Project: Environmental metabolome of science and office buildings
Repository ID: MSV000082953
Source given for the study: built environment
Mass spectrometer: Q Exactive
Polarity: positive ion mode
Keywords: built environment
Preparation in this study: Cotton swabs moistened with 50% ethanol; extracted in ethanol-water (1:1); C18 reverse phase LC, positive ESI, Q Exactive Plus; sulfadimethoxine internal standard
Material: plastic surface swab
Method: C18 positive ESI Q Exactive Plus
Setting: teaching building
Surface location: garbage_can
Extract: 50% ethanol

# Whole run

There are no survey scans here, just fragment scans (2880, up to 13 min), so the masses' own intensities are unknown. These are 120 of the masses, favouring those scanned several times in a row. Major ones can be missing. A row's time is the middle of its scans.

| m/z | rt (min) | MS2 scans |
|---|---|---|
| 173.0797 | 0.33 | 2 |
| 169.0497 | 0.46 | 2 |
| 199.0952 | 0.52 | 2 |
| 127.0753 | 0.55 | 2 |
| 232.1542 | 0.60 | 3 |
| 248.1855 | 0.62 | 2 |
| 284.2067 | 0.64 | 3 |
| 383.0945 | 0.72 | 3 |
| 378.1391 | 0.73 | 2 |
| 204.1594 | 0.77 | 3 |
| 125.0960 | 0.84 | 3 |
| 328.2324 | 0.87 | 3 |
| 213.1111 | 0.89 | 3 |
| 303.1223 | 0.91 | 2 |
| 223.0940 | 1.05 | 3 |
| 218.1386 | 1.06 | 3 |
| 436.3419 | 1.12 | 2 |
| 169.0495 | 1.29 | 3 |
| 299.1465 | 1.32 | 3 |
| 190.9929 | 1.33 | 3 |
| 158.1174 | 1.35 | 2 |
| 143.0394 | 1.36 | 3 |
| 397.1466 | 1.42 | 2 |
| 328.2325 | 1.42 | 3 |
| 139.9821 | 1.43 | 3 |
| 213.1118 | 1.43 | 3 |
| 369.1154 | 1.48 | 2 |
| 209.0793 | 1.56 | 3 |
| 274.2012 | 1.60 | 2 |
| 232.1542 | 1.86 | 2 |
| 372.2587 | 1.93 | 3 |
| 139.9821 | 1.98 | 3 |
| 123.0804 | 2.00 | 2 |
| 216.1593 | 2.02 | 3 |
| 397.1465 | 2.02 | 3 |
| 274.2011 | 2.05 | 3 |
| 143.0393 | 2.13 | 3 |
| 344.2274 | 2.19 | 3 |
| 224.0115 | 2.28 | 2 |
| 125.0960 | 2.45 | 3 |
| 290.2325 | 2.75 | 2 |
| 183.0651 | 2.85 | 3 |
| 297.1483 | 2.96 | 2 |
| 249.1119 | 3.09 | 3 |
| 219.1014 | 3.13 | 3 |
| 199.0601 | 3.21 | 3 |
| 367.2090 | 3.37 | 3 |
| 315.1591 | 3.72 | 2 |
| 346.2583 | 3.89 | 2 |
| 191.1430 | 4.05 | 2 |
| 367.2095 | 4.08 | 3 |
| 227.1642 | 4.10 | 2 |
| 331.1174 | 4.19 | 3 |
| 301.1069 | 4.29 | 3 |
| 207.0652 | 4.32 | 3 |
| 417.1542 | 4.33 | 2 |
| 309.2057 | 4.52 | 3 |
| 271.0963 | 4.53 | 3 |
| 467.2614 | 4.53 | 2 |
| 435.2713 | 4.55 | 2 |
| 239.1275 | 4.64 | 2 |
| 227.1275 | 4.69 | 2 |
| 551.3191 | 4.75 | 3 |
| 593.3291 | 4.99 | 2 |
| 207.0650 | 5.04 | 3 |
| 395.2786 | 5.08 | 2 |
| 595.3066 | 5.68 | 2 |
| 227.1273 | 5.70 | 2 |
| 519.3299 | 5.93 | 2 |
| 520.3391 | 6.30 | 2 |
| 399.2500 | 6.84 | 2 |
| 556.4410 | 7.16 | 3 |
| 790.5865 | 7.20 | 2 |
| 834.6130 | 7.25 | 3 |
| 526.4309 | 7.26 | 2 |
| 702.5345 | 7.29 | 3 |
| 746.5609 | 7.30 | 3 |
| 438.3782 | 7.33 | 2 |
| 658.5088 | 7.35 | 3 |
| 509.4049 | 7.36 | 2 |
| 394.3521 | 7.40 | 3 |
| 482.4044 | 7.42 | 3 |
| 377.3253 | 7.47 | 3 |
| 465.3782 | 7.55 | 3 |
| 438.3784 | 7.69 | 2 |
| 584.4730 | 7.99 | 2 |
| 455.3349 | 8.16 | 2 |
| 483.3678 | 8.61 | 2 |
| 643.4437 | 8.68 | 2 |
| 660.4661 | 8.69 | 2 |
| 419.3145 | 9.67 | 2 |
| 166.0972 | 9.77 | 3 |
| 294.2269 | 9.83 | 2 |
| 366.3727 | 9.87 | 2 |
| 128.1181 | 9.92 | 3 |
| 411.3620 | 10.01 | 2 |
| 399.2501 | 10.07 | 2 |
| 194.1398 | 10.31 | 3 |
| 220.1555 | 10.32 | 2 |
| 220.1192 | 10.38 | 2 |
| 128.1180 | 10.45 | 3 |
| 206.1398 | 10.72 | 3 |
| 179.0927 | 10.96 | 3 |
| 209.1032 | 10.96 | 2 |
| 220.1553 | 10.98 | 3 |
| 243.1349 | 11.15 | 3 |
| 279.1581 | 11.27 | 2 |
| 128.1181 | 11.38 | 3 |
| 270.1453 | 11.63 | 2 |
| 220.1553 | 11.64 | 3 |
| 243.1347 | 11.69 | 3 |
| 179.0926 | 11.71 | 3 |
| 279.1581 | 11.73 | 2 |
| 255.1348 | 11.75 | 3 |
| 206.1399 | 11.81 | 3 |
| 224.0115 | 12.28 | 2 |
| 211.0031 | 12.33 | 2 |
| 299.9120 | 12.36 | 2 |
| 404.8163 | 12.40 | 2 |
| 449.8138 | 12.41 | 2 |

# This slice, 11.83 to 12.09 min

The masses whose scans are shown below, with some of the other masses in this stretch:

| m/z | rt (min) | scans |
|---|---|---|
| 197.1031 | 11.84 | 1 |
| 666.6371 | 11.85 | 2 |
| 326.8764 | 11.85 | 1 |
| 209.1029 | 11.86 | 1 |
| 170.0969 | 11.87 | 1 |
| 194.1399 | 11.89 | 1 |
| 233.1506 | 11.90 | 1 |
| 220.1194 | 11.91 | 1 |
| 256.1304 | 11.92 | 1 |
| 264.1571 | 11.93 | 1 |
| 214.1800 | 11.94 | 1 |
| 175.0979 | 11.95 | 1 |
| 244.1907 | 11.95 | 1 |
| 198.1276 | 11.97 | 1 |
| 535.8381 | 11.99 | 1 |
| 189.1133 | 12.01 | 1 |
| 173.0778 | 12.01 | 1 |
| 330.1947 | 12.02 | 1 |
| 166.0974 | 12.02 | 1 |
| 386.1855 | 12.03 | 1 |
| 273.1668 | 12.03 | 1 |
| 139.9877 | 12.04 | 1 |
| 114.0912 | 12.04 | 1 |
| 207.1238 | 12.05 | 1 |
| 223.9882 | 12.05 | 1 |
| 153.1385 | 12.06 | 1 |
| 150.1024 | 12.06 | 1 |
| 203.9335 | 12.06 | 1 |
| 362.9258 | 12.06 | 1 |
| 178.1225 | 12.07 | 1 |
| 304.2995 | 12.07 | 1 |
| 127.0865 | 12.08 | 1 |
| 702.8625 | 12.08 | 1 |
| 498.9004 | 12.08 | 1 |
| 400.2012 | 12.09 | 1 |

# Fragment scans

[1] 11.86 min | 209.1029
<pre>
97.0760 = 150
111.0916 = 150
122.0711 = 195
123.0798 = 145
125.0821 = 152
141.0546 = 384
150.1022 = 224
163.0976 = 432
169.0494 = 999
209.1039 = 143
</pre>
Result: Best ion formula, uncertain: C9H13N4O2+. A better scan would help confirm this.
Peaks: m/z 209.1039 C9H13N4O2+ precursor; m/z 163.0976 C8H11N4+ (loss of CH2O2); m/z 150.1022 C8H12N3+ (loss of CHNO2); m/z 125.0821 C5H9N4+ (loss of C4H4O2); m/z 122.0711 C6H8N3+ (loss of C3H5NO2); m/z 111.0916 C6H11N2+ (loss of C3H2N2O2); m/z 97.0760 C5H9N2+

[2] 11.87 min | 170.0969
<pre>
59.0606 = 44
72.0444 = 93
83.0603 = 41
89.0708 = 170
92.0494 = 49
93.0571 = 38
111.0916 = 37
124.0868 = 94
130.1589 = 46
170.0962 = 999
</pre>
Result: Best ion formula, uncertain: C12H12N+.

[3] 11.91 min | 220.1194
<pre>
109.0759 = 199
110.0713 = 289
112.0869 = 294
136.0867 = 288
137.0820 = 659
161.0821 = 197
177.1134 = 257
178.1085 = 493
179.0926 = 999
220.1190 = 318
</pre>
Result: Best ion formula, uncertain: C10H14N5O+.
Peaks: m/z 220.1190 C10H14N5O+ precursor; m/z 179.0926 C8H11N4O+ (loss of C2H3N); m/z 178.1085 C8H12N5+ (loss of C2H2O); m/z 161.0821 C8H9N4+ (loss of C2H5NO); m/z 137.0820 C6H9N4+ (loss of C4H5NO); m/z 136.0867 C7H10N3+ (loss of C3H4N2O); m/z 112.0869 C5H10N3+; m/z 110.0713 C5H8N3+; m/z 109.0759 C6H9N2+

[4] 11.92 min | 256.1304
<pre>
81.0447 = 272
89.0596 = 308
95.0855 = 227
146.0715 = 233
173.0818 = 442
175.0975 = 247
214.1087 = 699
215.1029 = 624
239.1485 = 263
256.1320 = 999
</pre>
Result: Fragments with one fitting formula: 173.0818 C9H9N4+, 95.0855 C7H11+, 89.0596 C4H9O2+, 81.0447 C4H5N2+.

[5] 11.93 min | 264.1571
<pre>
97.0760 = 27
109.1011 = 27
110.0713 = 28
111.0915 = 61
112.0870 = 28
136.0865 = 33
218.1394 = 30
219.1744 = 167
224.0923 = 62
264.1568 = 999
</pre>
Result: Fragments with one fitting formula: 112.0870 C5H10N3+, 111.0915 C6H11N2+, 109.1011 C8H13+, 97.0760 C5H9N2+.

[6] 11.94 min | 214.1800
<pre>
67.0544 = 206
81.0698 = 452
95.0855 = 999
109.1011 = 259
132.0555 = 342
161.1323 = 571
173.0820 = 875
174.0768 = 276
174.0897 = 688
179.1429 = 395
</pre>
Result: Ion C12H24NO2+, likely [M+NH4]+ of C12H20O2; structure open.
Peaks: m/z 179.1429 C12H19O+ (loss of H2O + NH3); m/z 161.1323 C12H17+ (loss of 2 H2O + NH3); m/z 109.1011 C8H13+; m/z 95.0855 C7H11+; m/z 81.0698 C6H9+; m/z 67.0544 C5H7+

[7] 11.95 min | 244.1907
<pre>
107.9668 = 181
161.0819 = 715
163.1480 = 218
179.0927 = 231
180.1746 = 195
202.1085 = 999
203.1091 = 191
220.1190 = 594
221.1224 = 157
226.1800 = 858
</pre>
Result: Ion C13H26NO3+, likely [M+H]+ of C13H25NO3; structure open. Much of the strong signal is not assigned to this ion.

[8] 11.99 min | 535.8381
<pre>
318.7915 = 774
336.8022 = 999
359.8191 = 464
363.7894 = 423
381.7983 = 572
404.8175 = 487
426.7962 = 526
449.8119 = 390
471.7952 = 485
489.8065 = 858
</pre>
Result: Reads as inorganic or metal-containing ion.

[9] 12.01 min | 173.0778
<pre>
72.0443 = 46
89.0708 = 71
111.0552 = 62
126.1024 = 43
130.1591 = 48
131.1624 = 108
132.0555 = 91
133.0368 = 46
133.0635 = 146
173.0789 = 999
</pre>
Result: Fragments with one fitting formula: 111.0552 C5H7N2O+.

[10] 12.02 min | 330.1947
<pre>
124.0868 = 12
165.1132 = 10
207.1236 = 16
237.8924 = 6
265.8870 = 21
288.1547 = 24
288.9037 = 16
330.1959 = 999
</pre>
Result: Fragments with one fitting formula: 165.1132 C8H13N4+, 124.0868 C6H10N3+.

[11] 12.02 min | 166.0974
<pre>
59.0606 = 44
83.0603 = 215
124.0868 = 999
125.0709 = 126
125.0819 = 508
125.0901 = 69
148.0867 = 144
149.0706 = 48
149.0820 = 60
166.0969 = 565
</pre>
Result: Ion C8H12N3O+, likely [M+H]+ of C8H11N3O; structure open.
Peaks: m/z 166.0969 C8H12N3O+ precursor; m/z 149.0706 C8H9N2O+ (loss of NH3); m/z 148.0867 C8H10N3+ (loss of H2O); m/z 125.0709 C6H9N2O+ (loss of C2H3N); m/z 124.0868 C6H10N3+ (loss of C2H2O); m/z 83.0603 C4H7N2+ (loss of C4H5NO); m/z 59.0606 C2H7N2+
Ranked candidates for C8H11N3O [M+H]+: N-(2,5-dimethylpyrimidin-4-yl)acetamide, CC(=O)Nc1nc(C)ncc1C (in silico), p=0.09; CC(=O)Nc1cnc(C)nc1C (in silico), p=0.04; CC(=O)Nc1nc(C)cnc1C (in silico), p=0.04; other, p=0.83

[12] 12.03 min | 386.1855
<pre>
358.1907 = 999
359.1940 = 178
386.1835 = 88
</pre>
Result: Formula candidates: C24H24N3O2+ 0.24. Precursor loses CO to 358.1907.

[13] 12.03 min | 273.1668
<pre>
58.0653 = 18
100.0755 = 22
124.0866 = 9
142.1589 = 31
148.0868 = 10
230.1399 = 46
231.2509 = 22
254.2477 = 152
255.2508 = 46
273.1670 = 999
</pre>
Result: Fragments with one fitting formula: 148.0868 C8H10N3+, 142.1589 C9H20N+, 124.0866 C6H10N3+, 100.0755 C5H10NO+, 58.0653 C3H8N+.

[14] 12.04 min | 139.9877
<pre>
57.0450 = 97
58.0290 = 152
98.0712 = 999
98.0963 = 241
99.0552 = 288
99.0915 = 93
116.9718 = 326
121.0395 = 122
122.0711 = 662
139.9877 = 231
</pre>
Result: Reads as inorganic or metal-containing ion. A better scan would help confirm this.

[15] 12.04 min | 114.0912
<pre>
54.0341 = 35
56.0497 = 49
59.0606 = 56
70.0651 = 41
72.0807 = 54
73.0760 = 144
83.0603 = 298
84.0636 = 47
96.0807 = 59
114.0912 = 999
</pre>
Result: Ion C6H12NO+, likely [M+H]+ of C6H11NO; structure open.

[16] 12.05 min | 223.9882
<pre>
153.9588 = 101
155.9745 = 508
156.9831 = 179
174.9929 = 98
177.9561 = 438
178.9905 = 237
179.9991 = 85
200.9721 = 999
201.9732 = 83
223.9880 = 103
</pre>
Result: Reads as inorganic or metal-containing ion.

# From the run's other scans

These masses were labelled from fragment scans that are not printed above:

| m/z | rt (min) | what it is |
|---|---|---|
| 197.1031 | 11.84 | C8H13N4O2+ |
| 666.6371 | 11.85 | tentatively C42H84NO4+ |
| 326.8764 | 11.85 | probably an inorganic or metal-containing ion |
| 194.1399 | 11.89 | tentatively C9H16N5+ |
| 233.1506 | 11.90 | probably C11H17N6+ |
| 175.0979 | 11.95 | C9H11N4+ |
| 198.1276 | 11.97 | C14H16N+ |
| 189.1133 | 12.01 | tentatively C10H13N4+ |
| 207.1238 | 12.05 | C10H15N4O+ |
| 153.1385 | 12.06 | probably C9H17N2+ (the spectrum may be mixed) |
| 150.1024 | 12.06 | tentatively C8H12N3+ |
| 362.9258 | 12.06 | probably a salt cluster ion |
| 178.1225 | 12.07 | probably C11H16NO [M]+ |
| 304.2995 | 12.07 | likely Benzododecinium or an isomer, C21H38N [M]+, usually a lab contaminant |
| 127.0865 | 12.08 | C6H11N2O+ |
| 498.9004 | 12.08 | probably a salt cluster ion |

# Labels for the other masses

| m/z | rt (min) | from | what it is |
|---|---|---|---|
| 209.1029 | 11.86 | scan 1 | tentatively C9H13N4O2+ |
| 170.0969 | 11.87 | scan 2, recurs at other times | tentatively C12H12N+ (perhaps background, or a peak's tail) |
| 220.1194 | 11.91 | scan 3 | tentatively C10H14N5O+ |
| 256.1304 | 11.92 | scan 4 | unknown |
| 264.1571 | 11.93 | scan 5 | unknown |
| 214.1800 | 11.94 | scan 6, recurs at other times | probably C12H20O2 [M+NH4]+ (perhaps background, or a peak's tail) |
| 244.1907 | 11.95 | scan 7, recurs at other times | probably C13H25NO3 [M+H]+ (the spectrum may be mixed) (perhaps background, or a peak's tail) |
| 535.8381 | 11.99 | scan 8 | probably an inorganic or metal-containing ion |
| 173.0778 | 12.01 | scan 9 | unknown |
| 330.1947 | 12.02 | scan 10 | unknown |
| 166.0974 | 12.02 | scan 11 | probably C8H11N3O [M+H]+ |
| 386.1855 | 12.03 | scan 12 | unknown |
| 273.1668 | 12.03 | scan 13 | unknown |
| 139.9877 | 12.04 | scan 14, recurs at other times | probably an inorganic or metal-containing ion (perhaps background, or a peak's tail) |
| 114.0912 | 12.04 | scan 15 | probably C6H11NO [M+H]+ |
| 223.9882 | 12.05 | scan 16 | probably an inorganic or metal-containing ion |
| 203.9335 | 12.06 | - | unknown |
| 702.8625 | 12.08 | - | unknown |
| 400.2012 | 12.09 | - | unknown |